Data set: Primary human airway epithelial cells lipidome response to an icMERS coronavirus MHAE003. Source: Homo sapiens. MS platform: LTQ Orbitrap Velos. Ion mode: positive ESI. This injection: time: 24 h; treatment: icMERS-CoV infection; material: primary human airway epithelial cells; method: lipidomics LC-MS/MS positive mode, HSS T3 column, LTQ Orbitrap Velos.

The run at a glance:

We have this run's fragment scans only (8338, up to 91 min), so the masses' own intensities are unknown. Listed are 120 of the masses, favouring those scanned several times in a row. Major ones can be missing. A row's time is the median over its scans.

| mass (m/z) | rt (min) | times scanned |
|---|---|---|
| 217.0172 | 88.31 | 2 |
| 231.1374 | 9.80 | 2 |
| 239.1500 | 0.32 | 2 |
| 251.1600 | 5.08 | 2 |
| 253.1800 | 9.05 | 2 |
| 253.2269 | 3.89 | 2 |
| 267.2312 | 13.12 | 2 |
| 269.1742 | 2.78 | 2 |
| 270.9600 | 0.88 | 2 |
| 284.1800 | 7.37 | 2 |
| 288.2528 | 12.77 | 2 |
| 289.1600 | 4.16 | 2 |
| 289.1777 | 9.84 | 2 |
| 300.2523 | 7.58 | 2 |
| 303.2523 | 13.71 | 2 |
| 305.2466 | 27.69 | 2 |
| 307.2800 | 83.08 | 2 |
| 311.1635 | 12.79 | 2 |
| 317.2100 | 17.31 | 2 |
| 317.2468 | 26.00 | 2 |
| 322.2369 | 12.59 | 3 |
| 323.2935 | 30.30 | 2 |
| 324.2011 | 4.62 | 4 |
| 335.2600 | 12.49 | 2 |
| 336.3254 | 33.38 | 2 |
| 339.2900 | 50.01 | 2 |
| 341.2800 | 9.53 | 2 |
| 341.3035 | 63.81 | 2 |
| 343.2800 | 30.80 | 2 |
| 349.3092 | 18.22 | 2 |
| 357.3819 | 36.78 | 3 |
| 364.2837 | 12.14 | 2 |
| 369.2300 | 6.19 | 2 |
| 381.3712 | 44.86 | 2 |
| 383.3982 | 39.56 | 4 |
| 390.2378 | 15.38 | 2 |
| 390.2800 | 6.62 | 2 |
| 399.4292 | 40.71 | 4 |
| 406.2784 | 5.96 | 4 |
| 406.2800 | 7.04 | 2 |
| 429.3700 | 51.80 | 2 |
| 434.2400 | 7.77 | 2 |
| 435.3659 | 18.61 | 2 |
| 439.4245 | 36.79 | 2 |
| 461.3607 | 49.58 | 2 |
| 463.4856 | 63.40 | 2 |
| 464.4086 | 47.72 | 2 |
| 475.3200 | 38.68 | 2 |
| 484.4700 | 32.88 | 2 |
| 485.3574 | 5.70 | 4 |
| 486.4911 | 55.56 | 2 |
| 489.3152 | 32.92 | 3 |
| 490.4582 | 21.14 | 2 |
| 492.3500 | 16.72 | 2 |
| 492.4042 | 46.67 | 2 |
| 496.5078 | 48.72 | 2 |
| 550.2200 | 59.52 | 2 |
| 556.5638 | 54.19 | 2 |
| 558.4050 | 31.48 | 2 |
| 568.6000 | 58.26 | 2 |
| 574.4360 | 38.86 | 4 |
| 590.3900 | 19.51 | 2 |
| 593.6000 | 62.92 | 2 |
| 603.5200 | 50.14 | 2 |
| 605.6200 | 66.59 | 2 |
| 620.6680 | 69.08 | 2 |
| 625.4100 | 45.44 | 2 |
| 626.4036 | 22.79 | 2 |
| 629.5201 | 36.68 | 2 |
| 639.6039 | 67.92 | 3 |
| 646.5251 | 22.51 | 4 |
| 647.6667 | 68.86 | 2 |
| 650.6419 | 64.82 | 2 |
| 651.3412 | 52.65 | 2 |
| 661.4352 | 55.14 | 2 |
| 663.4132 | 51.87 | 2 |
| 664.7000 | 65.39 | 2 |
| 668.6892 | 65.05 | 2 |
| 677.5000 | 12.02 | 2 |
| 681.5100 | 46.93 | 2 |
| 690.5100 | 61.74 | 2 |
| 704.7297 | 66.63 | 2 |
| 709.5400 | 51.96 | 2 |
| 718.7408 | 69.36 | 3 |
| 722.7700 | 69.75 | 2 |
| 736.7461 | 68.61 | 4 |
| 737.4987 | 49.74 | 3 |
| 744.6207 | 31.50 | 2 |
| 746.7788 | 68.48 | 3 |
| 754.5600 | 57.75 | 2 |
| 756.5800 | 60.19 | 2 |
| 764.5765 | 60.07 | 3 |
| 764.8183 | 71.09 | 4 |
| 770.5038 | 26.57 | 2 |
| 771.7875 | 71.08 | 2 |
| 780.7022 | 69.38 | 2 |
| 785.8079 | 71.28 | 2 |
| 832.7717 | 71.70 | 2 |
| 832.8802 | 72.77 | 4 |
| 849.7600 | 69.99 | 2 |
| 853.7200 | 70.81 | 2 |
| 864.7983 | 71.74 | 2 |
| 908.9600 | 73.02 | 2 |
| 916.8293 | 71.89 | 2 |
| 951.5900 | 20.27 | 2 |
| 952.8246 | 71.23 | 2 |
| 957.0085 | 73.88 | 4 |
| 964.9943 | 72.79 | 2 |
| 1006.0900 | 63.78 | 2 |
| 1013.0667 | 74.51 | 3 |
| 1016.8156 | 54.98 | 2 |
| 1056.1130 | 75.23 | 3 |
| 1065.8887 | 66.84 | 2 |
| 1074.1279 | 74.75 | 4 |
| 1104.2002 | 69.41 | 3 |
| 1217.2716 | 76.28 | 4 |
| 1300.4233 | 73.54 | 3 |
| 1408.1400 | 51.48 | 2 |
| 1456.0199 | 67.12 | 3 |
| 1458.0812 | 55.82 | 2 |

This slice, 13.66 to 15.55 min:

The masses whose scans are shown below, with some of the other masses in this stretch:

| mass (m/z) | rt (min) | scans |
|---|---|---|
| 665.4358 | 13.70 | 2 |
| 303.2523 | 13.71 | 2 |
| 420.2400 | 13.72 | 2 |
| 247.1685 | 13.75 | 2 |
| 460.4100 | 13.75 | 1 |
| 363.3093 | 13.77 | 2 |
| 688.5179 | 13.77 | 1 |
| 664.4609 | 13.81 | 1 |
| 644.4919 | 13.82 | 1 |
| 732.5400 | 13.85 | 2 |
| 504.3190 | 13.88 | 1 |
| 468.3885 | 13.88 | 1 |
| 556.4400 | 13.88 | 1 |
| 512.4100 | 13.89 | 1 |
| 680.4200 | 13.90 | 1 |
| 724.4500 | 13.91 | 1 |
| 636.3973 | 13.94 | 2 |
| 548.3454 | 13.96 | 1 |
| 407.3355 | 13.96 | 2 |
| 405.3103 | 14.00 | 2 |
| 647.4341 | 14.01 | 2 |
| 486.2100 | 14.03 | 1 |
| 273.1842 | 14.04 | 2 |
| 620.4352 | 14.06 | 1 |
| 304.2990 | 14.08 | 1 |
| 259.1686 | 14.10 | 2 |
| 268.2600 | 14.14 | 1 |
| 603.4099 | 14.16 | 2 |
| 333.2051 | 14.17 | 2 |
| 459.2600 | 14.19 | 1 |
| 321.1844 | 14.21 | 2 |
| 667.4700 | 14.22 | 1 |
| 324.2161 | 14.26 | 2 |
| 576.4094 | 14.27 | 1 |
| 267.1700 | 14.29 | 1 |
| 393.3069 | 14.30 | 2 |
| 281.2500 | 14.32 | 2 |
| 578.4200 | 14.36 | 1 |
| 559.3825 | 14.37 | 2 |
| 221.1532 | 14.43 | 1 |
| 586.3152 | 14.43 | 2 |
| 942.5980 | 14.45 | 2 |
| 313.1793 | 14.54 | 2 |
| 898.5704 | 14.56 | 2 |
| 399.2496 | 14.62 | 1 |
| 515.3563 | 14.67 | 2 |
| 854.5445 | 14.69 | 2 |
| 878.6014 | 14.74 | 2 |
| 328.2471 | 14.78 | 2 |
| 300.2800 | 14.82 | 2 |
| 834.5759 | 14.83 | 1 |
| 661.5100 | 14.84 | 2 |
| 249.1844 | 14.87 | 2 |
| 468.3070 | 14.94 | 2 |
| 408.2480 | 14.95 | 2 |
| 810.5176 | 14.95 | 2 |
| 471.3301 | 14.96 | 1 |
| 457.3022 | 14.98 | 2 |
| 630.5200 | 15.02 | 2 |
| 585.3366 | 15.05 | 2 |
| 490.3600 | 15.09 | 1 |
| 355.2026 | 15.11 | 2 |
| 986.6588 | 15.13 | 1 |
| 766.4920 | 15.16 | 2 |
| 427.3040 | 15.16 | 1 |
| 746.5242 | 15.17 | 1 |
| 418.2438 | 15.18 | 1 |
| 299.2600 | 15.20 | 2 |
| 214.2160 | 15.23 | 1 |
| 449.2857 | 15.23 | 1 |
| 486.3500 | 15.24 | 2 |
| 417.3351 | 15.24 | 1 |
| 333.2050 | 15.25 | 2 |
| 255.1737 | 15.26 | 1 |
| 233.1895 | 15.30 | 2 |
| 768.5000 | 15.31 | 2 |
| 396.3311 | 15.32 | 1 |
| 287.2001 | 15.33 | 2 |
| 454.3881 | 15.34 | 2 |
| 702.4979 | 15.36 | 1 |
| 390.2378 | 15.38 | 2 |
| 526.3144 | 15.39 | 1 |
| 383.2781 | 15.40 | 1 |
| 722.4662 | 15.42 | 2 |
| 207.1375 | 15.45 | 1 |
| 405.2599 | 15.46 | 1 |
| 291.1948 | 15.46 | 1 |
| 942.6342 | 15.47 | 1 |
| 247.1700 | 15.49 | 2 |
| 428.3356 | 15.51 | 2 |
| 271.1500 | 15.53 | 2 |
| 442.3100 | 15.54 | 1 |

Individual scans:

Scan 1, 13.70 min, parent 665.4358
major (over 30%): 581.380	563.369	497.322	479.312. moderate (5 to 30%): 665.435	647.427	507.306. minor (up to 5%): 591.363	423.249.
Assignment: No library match. Tentative formulas, best first: C34H66O10P+ 0.51; C41H61O7+ 0.25; C36H61N2O9+ 0.20. The first would be C34H65O10P as [M+H]+. Under C34H66O10P+: peaks explained: 647.427 C34H64O9P+, 581.380 C29H58O9P+, 563.369 C29H56O8P+, 507.306 C25H48O8P+, 497.322 C24H50O8P+, 479.312 C24H48O7P+. Neutral losses: H2O to 647.427.

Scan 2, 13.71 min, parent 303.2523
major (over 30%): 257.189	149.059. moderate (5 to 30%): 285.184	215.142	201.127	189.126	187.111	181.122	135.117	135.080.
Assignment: Ion formula probably C17H35O4+. This scan alone may not settle the call.

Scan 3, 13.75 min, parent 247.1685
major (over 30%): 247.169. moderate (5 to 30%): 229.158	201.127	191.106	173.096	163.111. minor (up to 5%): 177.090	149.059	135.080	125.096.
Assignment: C16H23O2+; most likely C16H22O2 as [M+H]+. No structure assigned. Confidence 0.94.
Peak formulas, by exact mass:
247.169: C16H23O2+ (precursor)
229.158: C16H21O+
201.127: C14H17O+
191.106: C12H15O2+
177.090: C11H13O2+
173.096: C12H13O+
163.111: C11H15O+
149.059: C9H9O2+
135.080: C9H11O+
125.096: C8H13O+

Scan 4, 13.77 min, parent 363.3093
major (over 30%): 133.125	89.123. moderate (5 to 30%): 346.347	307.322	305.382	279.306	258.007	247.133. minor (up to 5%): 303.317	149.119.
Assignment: Composition C20H43O5+; not identified further. This scan alone may not settle the call. Some main peaks are unassigned, so the spectrum may be mixed.

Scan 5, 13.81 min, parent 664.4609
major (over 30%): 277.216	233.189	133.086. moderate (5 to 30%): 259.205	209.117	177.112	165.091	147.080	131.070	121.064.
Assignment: C34H66NO11+; most likely C34H62O11 as [M+NH4]+. No structure assigned. Confidence 0.97. Likely class: Benzene and substituted derivatives.
Peak formulas, by exact mass:
277.216: C18H29O2+
259.205: C18H27O+
233.189: C16H25O+
209.117: C12H17O3+
177.112: C8H17O4+
165.091: C10H13O2+
147.080: C10H11O+
133.086: C6H13O3+
131.070: C6H11O3+
121.064: C8H9O+
Candidates for C34H62O11 [M+NH4]+, with the chance of each:
Oxtoxynol-10, CC(C)(C)CC(C)(C)c1ccc(OCCOCCOCCOCCOCCOCCOCCOCCOCCOCCO)cc1 (0.47)
CCCCCCCCc1ccc(OCCOCCOCCOCCOCCOCCOCCOCCOCCOCCO)cc1 (0.09)
CCCCCC(C)(C)c1ccc(OCCOCCOCCOCCOCCOCCOCCOCCOCCOCCO)cc1 (0.03)
something else (0.41)

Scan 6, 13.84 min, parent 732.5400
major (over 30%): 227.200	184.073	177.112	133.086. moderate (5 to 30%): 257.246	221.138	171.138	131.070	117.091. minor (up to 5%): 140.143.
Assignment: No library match. Tentative formulas, best first: C43H74NO8+ 0.33.

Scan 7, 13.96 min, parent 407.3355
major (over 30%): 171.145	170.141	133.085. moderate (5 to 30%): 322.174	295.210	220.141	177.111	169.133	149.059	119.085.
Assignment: Ion formula probably C22H47O6+.

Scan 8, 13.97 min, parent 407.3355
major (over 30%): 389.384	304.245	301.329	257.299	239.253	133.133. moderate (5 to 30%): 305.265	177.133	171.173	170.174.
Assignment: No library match. No confident formula. By mass alone: 133.133 C6H17N2O+.

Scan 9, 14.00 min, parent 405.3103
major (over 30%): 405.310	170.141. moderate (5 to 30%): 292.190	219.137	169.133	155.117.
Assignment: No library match. Tentative formulas, best first: C24H41N2O3+ 0.82. The first would be C24H40N2O3 as [M+H]+. Under C24H41N2O3+: assigned ions: 292.190 C17H26NO3+, 219.137 C14H19O2+, 169.133 C9H17N2O+, 155.117 C8H15N2O+.

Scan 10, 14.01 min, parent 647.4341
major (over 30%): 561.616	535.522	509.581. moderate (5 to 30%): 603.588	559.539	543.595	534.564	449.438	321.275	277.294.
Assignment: Composition C34H63O11+; not identified further. This scan alone may not settle the call. Some main peaks are unassigned, so the spectrum may be mixed.

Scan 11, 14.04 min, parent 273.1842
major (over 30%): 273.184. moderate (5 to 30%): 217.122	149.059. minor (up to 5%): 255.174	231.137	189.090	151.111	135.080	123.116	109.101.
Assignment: Composition C18H25O2+; not identified further. Confidence 1.00.
Peak formulas, by exact mass:
273.184: C18H25O2+ (precursor)
255.174: C18H23O+
231.137: C15H19O2+
217.122: C14H17O2+
189.090: C12H13O2+
151.111: C10H15O+
149.059: C9H9O2+
135.080: C9H11O+
123.116: C9H15+
109.101: C8H13+

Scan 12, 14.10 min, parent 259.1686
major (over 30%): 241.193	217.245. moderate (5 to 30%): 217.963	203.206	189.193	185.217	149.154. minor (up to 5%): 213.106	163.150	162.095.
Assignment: Composition C17H23O2+; not identified further. This scan alone may not settle the call. Some main peaks are unassigned, so the spectrum may be mixed.

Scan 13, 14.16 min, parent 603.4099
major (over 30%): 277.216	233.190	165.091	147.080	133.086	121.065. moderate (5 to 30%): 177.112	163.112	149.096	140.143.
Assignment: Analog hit: Nonoxynol-9 | CCCCCCCCCc1ccc(OCCOCCOCCOCCOCCOCCOCCOCCOCCO)cc1 | [M+H]+ | delta -14.0157 | -CH2. 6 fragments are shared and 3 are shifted. Formula C32H58O10, [M+H]+. Treat the relationship as a lead only.
Peak formulas, by exact mass:
277.216: C18H29O2+
233.190: C16H25O+
177.112: C8H17O4+
165.091: C10H13O2+
147.080: C10H11O+
133.086: C6H13O3+
121.065: C8H9O+

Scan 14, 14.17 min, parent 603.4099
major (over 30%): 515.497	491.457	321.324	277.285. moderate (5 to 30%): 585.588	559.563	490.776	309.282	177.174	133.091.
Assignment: Ion formula probably C32H59O10+. This scan alone may not settle the call. Some main peaks are unassigned, so the spectrum may be mixed.

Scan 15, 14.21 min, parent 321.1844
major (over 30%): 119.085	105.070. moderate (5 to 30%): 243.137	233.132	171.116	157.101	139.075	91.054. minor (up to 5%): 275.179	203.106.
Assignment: Composition C22H25O2+; not identified further. Confidence 1.00.
Peak formulas, by exact mass:
275.179: C21H23+
243.137: C16H19O2+
233.132: C18H17+
203.106: C13H15O2+
171.116: C13H15+
157.101: C12H13+
139.075: C8H11O2+
119.085: C9H11+
105.070: C8H9+
91.054: C7H7+

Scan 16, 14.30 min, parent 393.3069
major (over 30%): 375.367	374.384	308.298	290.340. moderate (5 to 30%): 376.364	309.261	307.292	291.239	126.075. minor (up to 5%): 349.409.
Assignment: Ion formula probably C21H42N2NaO3+. This scan alone may not settle the call. Some main peaks are unassigned, so the spectrum may be mixed.

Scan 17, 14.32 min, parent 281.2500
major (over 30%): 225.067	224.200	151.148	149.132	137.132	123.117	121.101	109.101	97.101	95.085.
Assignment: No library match. No confident formula.

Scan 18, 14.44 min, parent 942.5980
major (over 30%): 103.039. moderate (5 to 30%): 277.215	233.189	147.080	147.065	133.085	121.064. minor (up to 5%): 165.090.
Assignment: C46H88NO18+; most likely C46H84O18 as [M+NH4]+. No structure assigned. Confidence 0.93.
Peak formulas, by exact mass:
277.215: C18H29O2+
233.189: C16H25O+
165.090: C10H13O2+
147.080: C10H11O+
147.065: C6H11O4+
133.085: C6H13O3+
121.064: C8H9O+
103.039: C4H7O3+
Candidates for C46H84O18 [M+NH4]+, with the chance of each:
CCCCCCCCc1ccc(OCCOCCOCCOCCOCCOCCOCCOCCOCCOCCOCCOCCOCCOCCOCCOCC(=O)O)cc1 (0.31)
CC(C)(C)CC(C)(C)c1ccc(OCCOCCOCCOCCOCCOCCOCCOCCOCCOCCOCCOCCOCCOCCOCCOCC(=O)O)cc1 (in silico) (0.12)
something else (0.57)

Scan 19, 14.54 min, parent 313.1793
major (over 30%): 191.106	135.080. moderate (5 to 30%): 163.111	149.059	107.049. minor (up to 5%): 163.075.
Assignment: Composition C20H25O3+; not identified further. Confidence 1.00.
Peak formulas, by exact mass:
191.106: C12H15O2+
163.111: C11H15O+
149.059: C9H9O2+
135.080: C9H11O+
107.049: C7H7O+

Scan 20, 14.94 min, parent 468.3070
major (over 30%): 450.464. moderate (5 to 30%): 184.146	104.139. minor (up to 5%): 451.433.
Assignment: Ion formula probably C22H47NO7P+. Some main peaks are unassigned, so the spectrum may be mixed.

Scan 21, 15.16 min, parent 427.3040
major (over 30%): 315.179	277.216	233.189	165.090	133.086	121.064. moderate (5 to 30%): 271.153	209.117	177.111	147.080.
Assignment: Tentatively CC(C)(C)CC(C)(C)c1ccc(OCCOCCOCCOCCOCCO)cc1 (C24H42O6, [M+H]+). Confidence 0.69. Likely class: Benzene and substituted derivatives.
Peak formulas, by exact mass:
315.179: C16H27O6+
277.216: C18H29O2+
271.153: C14H23O5+
233.189: C16H25O+
209.117: C12H17O3+
165.090: C10H13O2+
147.080: C10H11O+
121.064: C8H9O+
Candidates for C24H42O6 [M+H]+, with the chance of each:
CC(C)(C)CC(C)(C)c1ccc(OCCOCCOCCOCCOCCO)cc1 (0.69)
CCCCCC(C)(C)c1ccc(OCCOCCOCCOCCOCCO)cc1 (0.04)
something else (0.27)

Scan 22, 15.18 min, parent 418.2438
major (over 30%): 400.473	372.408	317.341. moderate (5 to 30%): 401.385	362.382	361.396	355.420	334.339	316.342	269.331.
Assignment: Composition C21H32N5O4+; not identified further. This scan alone may not settle the call. Some main peaks are unassigned, so the spectrum may be mixed.

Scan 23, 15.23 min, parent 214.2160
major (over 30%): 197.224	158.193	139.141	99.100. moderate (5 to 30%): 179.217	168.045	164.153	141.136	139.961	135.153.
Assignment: Ion formula probably C13H28NO+. This scan alone may not settle the call. Some main peaks are unassigned, so the spectrum may be mixed.

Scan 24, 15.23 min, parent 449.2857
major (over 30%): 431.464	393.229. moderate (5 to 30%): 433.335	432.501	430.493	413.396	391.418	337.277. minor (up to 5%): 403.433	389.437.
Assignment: Comes out with scan 21, and together they fit one molecule, C24H42O6, as [M+H]+ there and [M+Na]+ here. The ion is then C24H42NaO6+.

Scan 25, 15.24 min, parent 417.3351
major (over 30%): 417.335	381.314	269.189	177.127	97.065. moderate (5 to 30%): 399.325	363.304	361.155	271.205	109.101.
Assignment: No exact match. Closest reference: a known compound, CC(CCCC(C)C1CCC2C3C(O)CC4=CC(=O)CCC4(C)C3CCC12C)C(=O)O ([M+H]+ 431.3156), shifted by -13.9793 (+H2 -O). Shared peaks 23, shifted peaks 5. Formula C27H44O3, [M+H]+. Treat the relationship as a lead only.
Peak formulas, by exact mass:
417.335: C27H45O3+ (precursor)
399.325: C27H43O2+
381.314: C27H41O+
363.304: C27H39+
271.205: C19H27O+
177.127: C12H17O+
109.101: C8H13+
97.065: C6H9O+

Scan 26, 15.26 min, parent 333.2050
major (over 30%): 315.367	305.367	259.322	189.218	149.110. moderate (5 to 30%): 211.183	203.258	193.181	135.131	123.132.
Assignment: Composition C20H29O4+; not identified further. This scan alone may not settle the call. Some main peaks are unassigned, so the spectrum may be mixed.

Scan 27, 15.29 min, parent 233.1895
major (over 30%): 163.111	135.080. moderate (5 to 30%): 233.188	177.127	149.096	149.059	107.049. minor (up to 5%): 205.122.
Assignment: Composition C16H25O+; not identified further. Confidence 1.00.
Peak formulas, by exact mass:
233.188: C16H25O+ (precursor)
177.127: C12H17O+
163.111: C11H15O+
149.096: C10H13O+
135.080: C9H11O+
107.049: C7H7O+
Candidates for C16H24O [M+H]+, with the chance of each:
6-ethoxy-1,1,4,4-tetramethyl-2,3-dihydronaphthalene, CCOc1ccc2c(c1)C(C)(C)CCC2(C)C (0.06)
3-ethyl-5,5,8,8-tetramethyl-6,7-dihydronaphthalen-2-ol, CCc1cc2c(cc1O)C(C)(C)CCC2(C)C (0.05)
something else (0.89)

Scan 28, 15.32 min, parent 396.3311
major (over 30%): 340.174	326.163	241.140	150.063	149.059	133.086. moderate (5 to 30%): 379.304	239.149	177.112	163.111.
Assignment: Ion formula probably C20H46NO6+. This scan alone may not settle the call.

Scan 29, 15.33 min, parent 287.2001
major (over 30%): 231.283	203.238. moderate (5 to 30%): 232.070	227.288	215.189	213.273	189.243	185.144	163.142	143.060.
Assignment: Composition C19H27O2+; not identified further. This scan alone may not settle the call. Some main peaks are unassigned, so the spectrum may be mixed.

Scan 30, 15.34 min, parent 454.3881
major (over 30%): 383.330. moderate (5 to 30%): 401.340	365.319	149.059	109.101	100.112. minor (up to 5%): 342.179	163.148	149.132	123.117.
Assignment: Ion formula probably C27H52NO4+. This scan alone may not settle the call. Confidence 0.85.
Peak formulas, by exact mass:
401.340: C27H45O2+
383.330: C27H43O+
365.319: C27H41+
149.059: C9H9O2+
109.101: C8H13+

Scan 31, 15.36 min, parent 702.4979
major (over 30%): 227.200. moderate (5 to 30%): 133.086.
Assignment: [M+NH4]+ of C34H68O13; probably CCCCCCCCCCCC(=O)OCCOCCOCCOCCOCCOCCOCCOCCOCCOCCOCCO or a near isomer. Confidence 0.75.
Peak formulas, by exact mass:
227.200: C14H27O2+
133.086: C6H13O3+

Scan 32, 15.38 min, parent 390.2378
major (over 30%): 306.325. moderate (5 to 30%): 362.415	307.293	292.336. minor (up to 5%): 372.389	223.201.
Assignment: Composition C21H32N3O4+; not identified further. This scan alone may not settle the call. Some main peaks are unassigned, so the spectrum may be mixed.

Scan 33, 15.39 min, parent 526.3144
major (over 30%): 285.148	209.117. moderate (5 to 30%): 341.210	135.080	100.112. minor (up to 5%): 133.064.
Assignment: Composition C31H44NO6+; not identified further. Confidence 0.98. Likely class: Benzene and substituted derivatives.
Peak formulas, by exact mass:
341.210: C22H29O3+
285.148: C18H21O3+
209.117: C12H17O3+
135.080: C9H11O+
133.064: C9H9O+

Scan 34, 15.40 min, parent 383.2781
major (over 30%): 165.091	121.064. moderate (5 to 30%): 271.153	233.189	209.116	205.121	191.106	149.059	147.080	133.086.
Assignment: [M+H]+ of C22H38O5, probably Triton X-45(n=4), CC(C)(C)CC(C)(C)c1ccc(OCCOCCOCCOCCO)cc1. Confidence 0.74. Likely class: Benzene and substituted derivatives.
Peak formulas, by exact mass:
271.153: C14H23O5+ (*c1ccc(OCCOCCOCCOCCO)cc1)
233.189: C16H25O+ (*CCOc1ccc(C(C)(C)CC(C)(C)C)cc1)
209.116: C12H17O3+
205.121: C13H17O2+
191.106: C12H15O2+
165.091: C10H13O2+
149.059: C9H9O2+
147.080: C10H11O+
121.064: C8H9O+
Candidates for C22H38O5 [M+H]+, with the chance of each:
Triton X-45(n=4), CC(C)(C)CC(C)(C)c1ccc(OCCOCCOCCOCCO)cc1 (0.74)
something else (0.26)

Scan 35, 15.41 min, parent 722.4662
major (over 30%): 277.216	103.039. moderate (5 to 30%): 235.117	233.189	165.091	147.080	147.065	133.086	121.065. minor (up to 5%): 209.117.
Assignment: Tentatively CC(C)(C)CC(C)(C)c1ccc(OCCOCCOCCOCCOCCOCCOCCOCCOCCOCCOCC(=O)O)cc1 (C36H64O13, [M+NH4]+). Confidence 0.54.
Peak formulas, by exact mass:
277.216: C18H29O2+
235.117: C10H19O6+
233.189: C16H25O+
165.091: C10H13O2+
147.080: C10H11O+
147.065: C6H11O4+
133.086: C6H13O3+
121.065: C8H9O+
103.039: C4H7O3+
Candidates for C36H64O13 [M+NH4]+, with the chance of each:
CC(C)(C)CC(C)(C)c1ccc(OCCOCCOCCOCCOCCOCCOCCOCCOCCOCCOCC(=O)O)cc1 (0.54)
CCCCCCCCc1ccc(OCCOCCOCCOCCOCCOCCOCCOCCOCCOCCOCC(=O)O)cc1 (0.14)
something else (0.32)

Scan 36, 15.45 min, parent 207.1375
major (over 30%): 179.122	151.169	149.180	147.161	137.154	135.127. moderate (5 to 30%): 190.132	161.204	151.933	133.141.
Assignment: Composition C13H19O2+; not identified further. This scan alone may not settle the call. Some main peaks are unassigned, so the spectrum may be mixed.

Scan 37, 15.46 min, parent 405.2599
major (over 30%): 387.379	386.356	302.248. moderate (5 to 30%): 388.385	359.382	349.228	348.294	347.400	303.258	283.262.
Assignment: Elutes with scan 34, and together they fit one molecule, C22H38O5, as [M+H]+ there and [M+Na]+ here. The ion is then C22H38NaO5+.

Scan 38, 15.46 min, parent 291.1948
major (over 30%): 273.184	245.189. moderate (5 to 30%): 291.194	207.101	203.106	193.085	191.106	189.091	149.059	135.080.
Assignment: C18H27O3+; most likely C18H26O3 as [M+H]+. No structure assigned. Confidence 0.89.
Peak formulas, by exact mass:
291.194: C18H27O3+ (precursor)
273.184: C18H25O2+
245.189: C17H25O+
207.101: C12H15O3+
203.106: C13H15O2+
193.085: C11H13O3+
191.106: C12H15O2+
189.091: C12H13O2+
149.059: C9H9O2+
135.080: C9H11O+

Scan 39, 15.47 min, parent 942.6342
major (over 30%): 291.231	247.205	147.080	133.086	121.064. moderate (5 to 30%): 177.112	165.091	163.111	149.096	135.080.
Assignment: [M+NH4]+ of C47H88O17; a weak lead is CCCCCCCCCc1ccc(OCCOCCOCCOCCOCCOCCOCCOCCOCCOCCOCCOCCOCCOCCOCCOCCO)cc1 or something close to it. Confidence 0.51.
Peak formulas, by exact mass:
291.231: C19H31O2+
247.205: C17H27O+
177.112: C8H17O4+
165.091: C10H13O2+
163.111: C11H15O+
149.096: C10H13O+
147.080: C10H11O+
135.080: C9H11O+
133.086: C6H13O3+
121.064: C8H9O+
Candidates for C47H88O17 [M+NH4]+, with the chance of each:
CCCCCCCCCc1ccc(OCCOCCOCCOCCOCCOCCOCCOCCOCCOCCOCCOCCOCCOCCOCCOCCO)cc1 (0.19)
CCCCCC(C)(CC)c1ccc(OCCOCCOCCOCCOCCOCCOCCOCCOCCOCCOCCOCCOCCOCCOCCOCCO)cc1 (0.05)
CCCCCCC(C)(C)c1ccc(OCCOCCOCCOCCOCCOCCOCCOCCOCCOCCOCCOCCOCCOCCOCCOCCO)cc1 (0.04)
CCCC(C)(CC(C)C)c1ccc(OCCOCCOCCOCCOCCOCCOCCOCCOCCOCCOCCOCCOCCOCCOCCOCCO)cc1 (0.03)
something else (0.69)

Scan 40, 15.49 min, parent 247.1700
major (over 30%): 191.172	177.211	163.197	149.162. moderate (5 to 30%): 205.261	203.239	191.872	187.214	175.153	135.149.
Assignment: Composition C16H23O2+; not identified further. This scan alone may not settle the call. Some main peaks are unassigned, so the spectrum may be mixed.

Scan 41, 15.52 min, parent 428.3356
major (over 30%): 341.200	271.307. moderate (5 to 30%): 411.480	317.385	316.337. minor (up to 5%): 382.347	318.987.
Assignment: Composition C24H46NO5+; not identified further. This scan alone may not settle the call. Some main peaks are unassigned, so the spectrum may be mixed.

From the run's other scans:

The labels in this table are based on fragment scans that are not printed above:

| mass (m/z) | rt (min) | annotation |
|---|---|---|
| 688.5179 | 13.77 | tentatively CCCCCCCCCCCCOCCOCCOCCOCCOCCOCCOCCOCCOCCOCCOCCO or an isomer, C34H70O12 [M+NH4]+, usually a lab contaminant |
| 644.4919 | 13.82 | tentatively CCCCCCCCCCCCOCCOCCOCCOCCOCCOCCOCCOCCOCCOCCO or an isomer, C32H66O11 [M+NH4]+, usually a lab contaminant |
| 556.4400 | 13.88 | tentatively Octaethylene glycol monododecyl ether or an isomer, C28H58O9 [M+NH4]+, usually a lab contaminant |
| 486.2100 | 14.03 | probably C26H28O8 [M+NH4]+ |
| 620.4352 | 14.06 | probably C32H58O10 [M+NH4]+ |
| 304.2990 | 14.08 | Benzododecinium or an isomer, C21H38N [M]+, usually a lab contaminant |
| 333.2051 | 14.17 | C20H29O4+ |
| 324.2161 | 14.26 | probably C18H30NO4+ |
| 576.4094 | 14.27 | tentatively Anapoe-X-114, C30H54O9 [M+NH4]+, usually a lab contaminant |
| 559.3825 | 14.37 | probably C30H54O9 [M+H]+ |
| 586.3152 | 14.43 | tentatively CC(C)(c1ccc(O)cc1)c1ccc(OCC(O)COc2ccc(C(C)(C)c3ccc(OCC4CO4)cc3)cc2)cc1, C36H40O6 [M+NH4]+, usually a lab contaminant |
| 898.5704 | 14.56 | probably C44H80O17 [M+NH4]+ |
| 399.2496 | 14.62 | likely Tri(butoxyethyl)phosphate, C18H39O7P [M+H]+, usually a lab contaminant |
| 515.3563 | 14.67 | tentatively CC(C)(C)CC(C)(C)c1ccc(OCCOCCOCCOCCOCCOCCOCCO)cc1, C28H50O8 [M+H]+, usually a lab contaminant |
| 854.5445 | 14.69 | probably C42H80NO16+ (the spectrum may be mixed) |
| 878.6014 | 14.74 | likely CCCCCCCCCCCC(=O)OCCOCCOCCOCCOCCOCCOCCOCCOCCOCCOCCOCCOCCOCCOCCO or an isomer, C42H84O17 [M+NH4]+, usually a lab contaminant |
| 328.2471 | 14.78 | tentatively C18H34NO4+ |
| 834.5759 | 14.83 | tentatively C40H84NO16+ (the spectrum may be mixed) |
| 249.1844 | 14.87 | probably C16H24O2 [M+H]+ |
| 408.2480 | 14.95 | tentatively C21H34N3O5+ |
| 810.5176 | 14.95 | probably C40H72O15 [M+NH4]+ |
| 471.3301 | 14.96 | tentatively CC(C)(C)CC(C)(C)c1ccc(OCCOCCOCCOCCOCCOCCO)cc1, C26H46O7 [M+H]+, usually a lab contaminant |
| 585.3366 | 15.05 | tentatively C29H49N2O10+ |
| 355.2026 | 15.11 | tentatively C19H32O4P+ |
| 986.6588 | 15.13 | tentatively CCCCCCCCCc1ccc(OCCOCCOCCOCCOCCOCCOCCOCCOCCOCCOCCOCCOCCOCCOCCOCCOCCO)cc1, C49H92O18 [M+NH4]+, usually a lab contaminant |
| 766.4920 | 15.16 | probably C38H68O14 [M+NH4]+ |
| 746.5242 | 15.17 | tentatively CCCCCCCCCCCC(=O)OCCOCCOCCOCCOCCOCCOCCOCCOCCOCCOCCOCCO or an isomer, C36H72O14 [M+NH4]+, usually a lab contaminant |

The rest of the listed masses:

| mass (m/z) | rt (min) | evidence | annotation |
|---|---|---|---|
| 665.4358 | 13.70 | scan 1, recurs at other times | unlabelled (perhaps background, or a peak's tail) |
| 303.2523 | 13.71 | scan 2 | tentatively C17H35O4+ |
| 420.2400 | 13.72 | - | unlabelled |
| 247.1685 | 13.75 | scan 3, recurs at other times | probably C16H22O2 [M+H]+ (perhaps background, or a peak's tail) |
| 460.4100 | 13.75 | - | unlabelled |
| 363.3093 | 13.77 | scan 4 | probably C20H43O5+ (the spectrum may be mixed) |
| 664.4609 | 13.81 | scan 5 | probably C34H62O11 [M+NH4]+ |
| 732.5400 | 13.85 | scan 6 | unlabelled |
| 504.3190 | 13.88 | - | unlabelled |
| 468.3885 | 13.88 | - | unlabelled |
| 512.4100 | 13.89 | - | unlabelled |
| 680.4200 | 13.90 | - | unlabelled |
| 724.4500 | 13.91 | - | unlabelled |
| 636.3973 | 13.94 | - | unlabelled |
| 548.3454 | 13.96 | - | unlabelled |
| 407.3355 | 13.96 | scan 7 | tentatively C22H47O6+ |
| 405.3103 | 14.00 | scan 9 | unlabelled |
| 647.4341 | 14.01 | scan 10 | probably C34H63O11+ (the spectrum may be mixed) |
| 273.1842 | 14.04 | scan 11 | C18H25O2+ |
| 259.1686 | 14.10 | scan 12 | probably C17H23O2+ (the spectrum may be mixed) |
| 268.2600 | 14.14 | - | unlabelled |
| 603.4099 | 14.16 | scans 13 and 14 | probably C32H58O10 [M+H]+ |
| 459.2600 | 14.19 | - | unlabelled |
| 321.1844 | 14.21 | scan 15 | C22H25O2+ |
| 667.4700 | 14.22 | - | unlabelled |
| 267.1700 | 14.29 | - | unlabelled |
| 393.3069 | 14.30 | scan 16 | tentatively C21H42N2NaO3+ (the spectrum may be mixed) |
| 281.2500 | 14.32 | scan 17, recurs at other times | unlabelled (perhaps background, or a peak's tail) |
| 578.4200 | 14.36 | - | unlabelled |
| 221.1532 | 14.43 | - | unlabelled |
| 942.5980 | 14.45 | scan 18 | probably C46H84O18 [M+NH4]+ |
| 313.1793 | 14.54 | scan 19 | C20H25O3+ |
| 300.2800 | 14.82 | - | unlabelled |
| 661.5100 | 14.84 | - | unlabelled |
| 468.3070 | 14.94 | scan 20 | tentatively C22H47NO7P+ (the spectrum may be mixed) |
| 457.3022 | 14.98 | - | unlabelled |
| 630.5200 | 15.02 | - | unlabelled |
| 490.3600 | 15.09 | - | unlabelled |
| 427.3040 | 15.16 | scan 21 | tentatively CC(C)(C)CC(C)(C)c1ccc(OCCOCCOCCOCCOCCO)cc1, C24H42O6 [M+H]+, usually a lab contaminant |
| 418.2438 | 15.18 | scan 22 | probably C21H32N5O4+ (the spectrum may be mixed) |
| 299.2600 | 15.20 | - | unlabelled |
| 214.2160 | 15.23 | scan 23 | tentatively C13H28NO+ (the spectrum may be mixed) |
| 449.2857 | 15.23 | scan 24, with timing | probably [M+Na]+ of the molecule that gives 427.3040 (tentatively CC(C)(C)CC(C)(C)c1ccc(OCCOCCOCCOCCOCCO)cc1), usually a lab contaminant |
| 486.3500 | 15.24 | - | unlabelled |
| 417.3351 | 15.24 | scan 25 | probably C27H44O3 [M+H]+ |
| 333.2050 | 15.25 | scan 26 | probably C20H29O4+ (the spectrum may be mixed) |
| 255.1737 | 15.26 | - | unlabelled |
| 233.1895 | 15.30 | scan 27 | C16H25O+ |
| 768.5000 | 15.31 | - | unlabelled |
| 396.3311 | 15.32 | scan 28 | tentatively C20H46NO6+ |
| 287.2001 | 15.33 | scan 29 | probably C19H27O2+ (the spectrum may be mixed) |
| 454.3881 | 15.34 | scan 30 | tentatively C27H52NO4+ |
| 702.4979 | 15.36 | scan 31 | likely CCCCCCCCCCCC(=O)OCCOCCOCCOCCOCCOCCOCCOCCOCCOCCOCCO or an isomer, C34H68O13 [M+NH4]+, usually a lab contaminant |
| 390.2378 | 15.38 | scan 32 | probably C21H32N3O4+ (the spectrum may be mixed) |
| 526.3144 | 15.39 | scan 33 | C31H44NO6+ |
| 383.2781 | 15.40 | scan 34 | likely Triton X-45(n=4), C22H38O5 [M+H]+, usually a lab contaminant |
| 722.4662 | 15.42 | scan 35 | tentatively CC(C)(C)CC(C)(C)c1ccc(OCCOCCOCCOCCOCCOCCOCCOCCOCCOCCOCC(=O)O)cc1, C36H64O13 [M+NH4]+, usually a lab contaminant |
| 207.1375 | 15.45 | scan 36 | probably C13H19O2+ (the spectrum may be mixed) |
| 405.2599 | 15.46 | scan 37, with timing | probably [M+Na]+ of the molecule that gives 383.2781 (likely Triton X-45(n=4)), usually a lab contaminant |
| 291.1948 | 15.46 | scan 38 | probably C18H26O3 [M+H]+ |
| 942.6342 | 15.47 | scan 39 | tentatively CCCCCCCCCc1ccc(OCCOCCOCCOCCOCCOCCOCCOCCOCCOCCOCCOCCOCCOCCOCCOCCO)cc1 or an isomer, C47H88O17 [M+NH4]+, usually a lab contaminant |
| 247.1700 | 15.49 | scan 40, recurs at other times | probably C16H23O2+ (the spectrum may be mixed) (perhaps background, or a peak's tail) |
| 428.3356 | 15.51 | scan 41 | probably C24H46NO5+ (the spectrum may be mixed) |
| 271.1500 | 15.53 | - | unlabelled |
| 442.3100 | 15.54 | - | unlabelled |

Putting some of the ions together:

- At 15.16 min, 2 masses probably come from one molecule, tentatively CC(C)(C)CC(C)(C)c1ccc(OCCOCCOCCOCCOCCO)cc1 (C24H42O6), usually a lab contaminant: 427.3040 [M+H]+ and 449.2857 [M+Na]+.
- At 15.40 min, 2 masses probably come from one molecule, likely Triton X-45(n=4) (C22H38O5), usually a lab contaminant: 383.2781 [M+H]+ and 405.2599 [M+Na]+.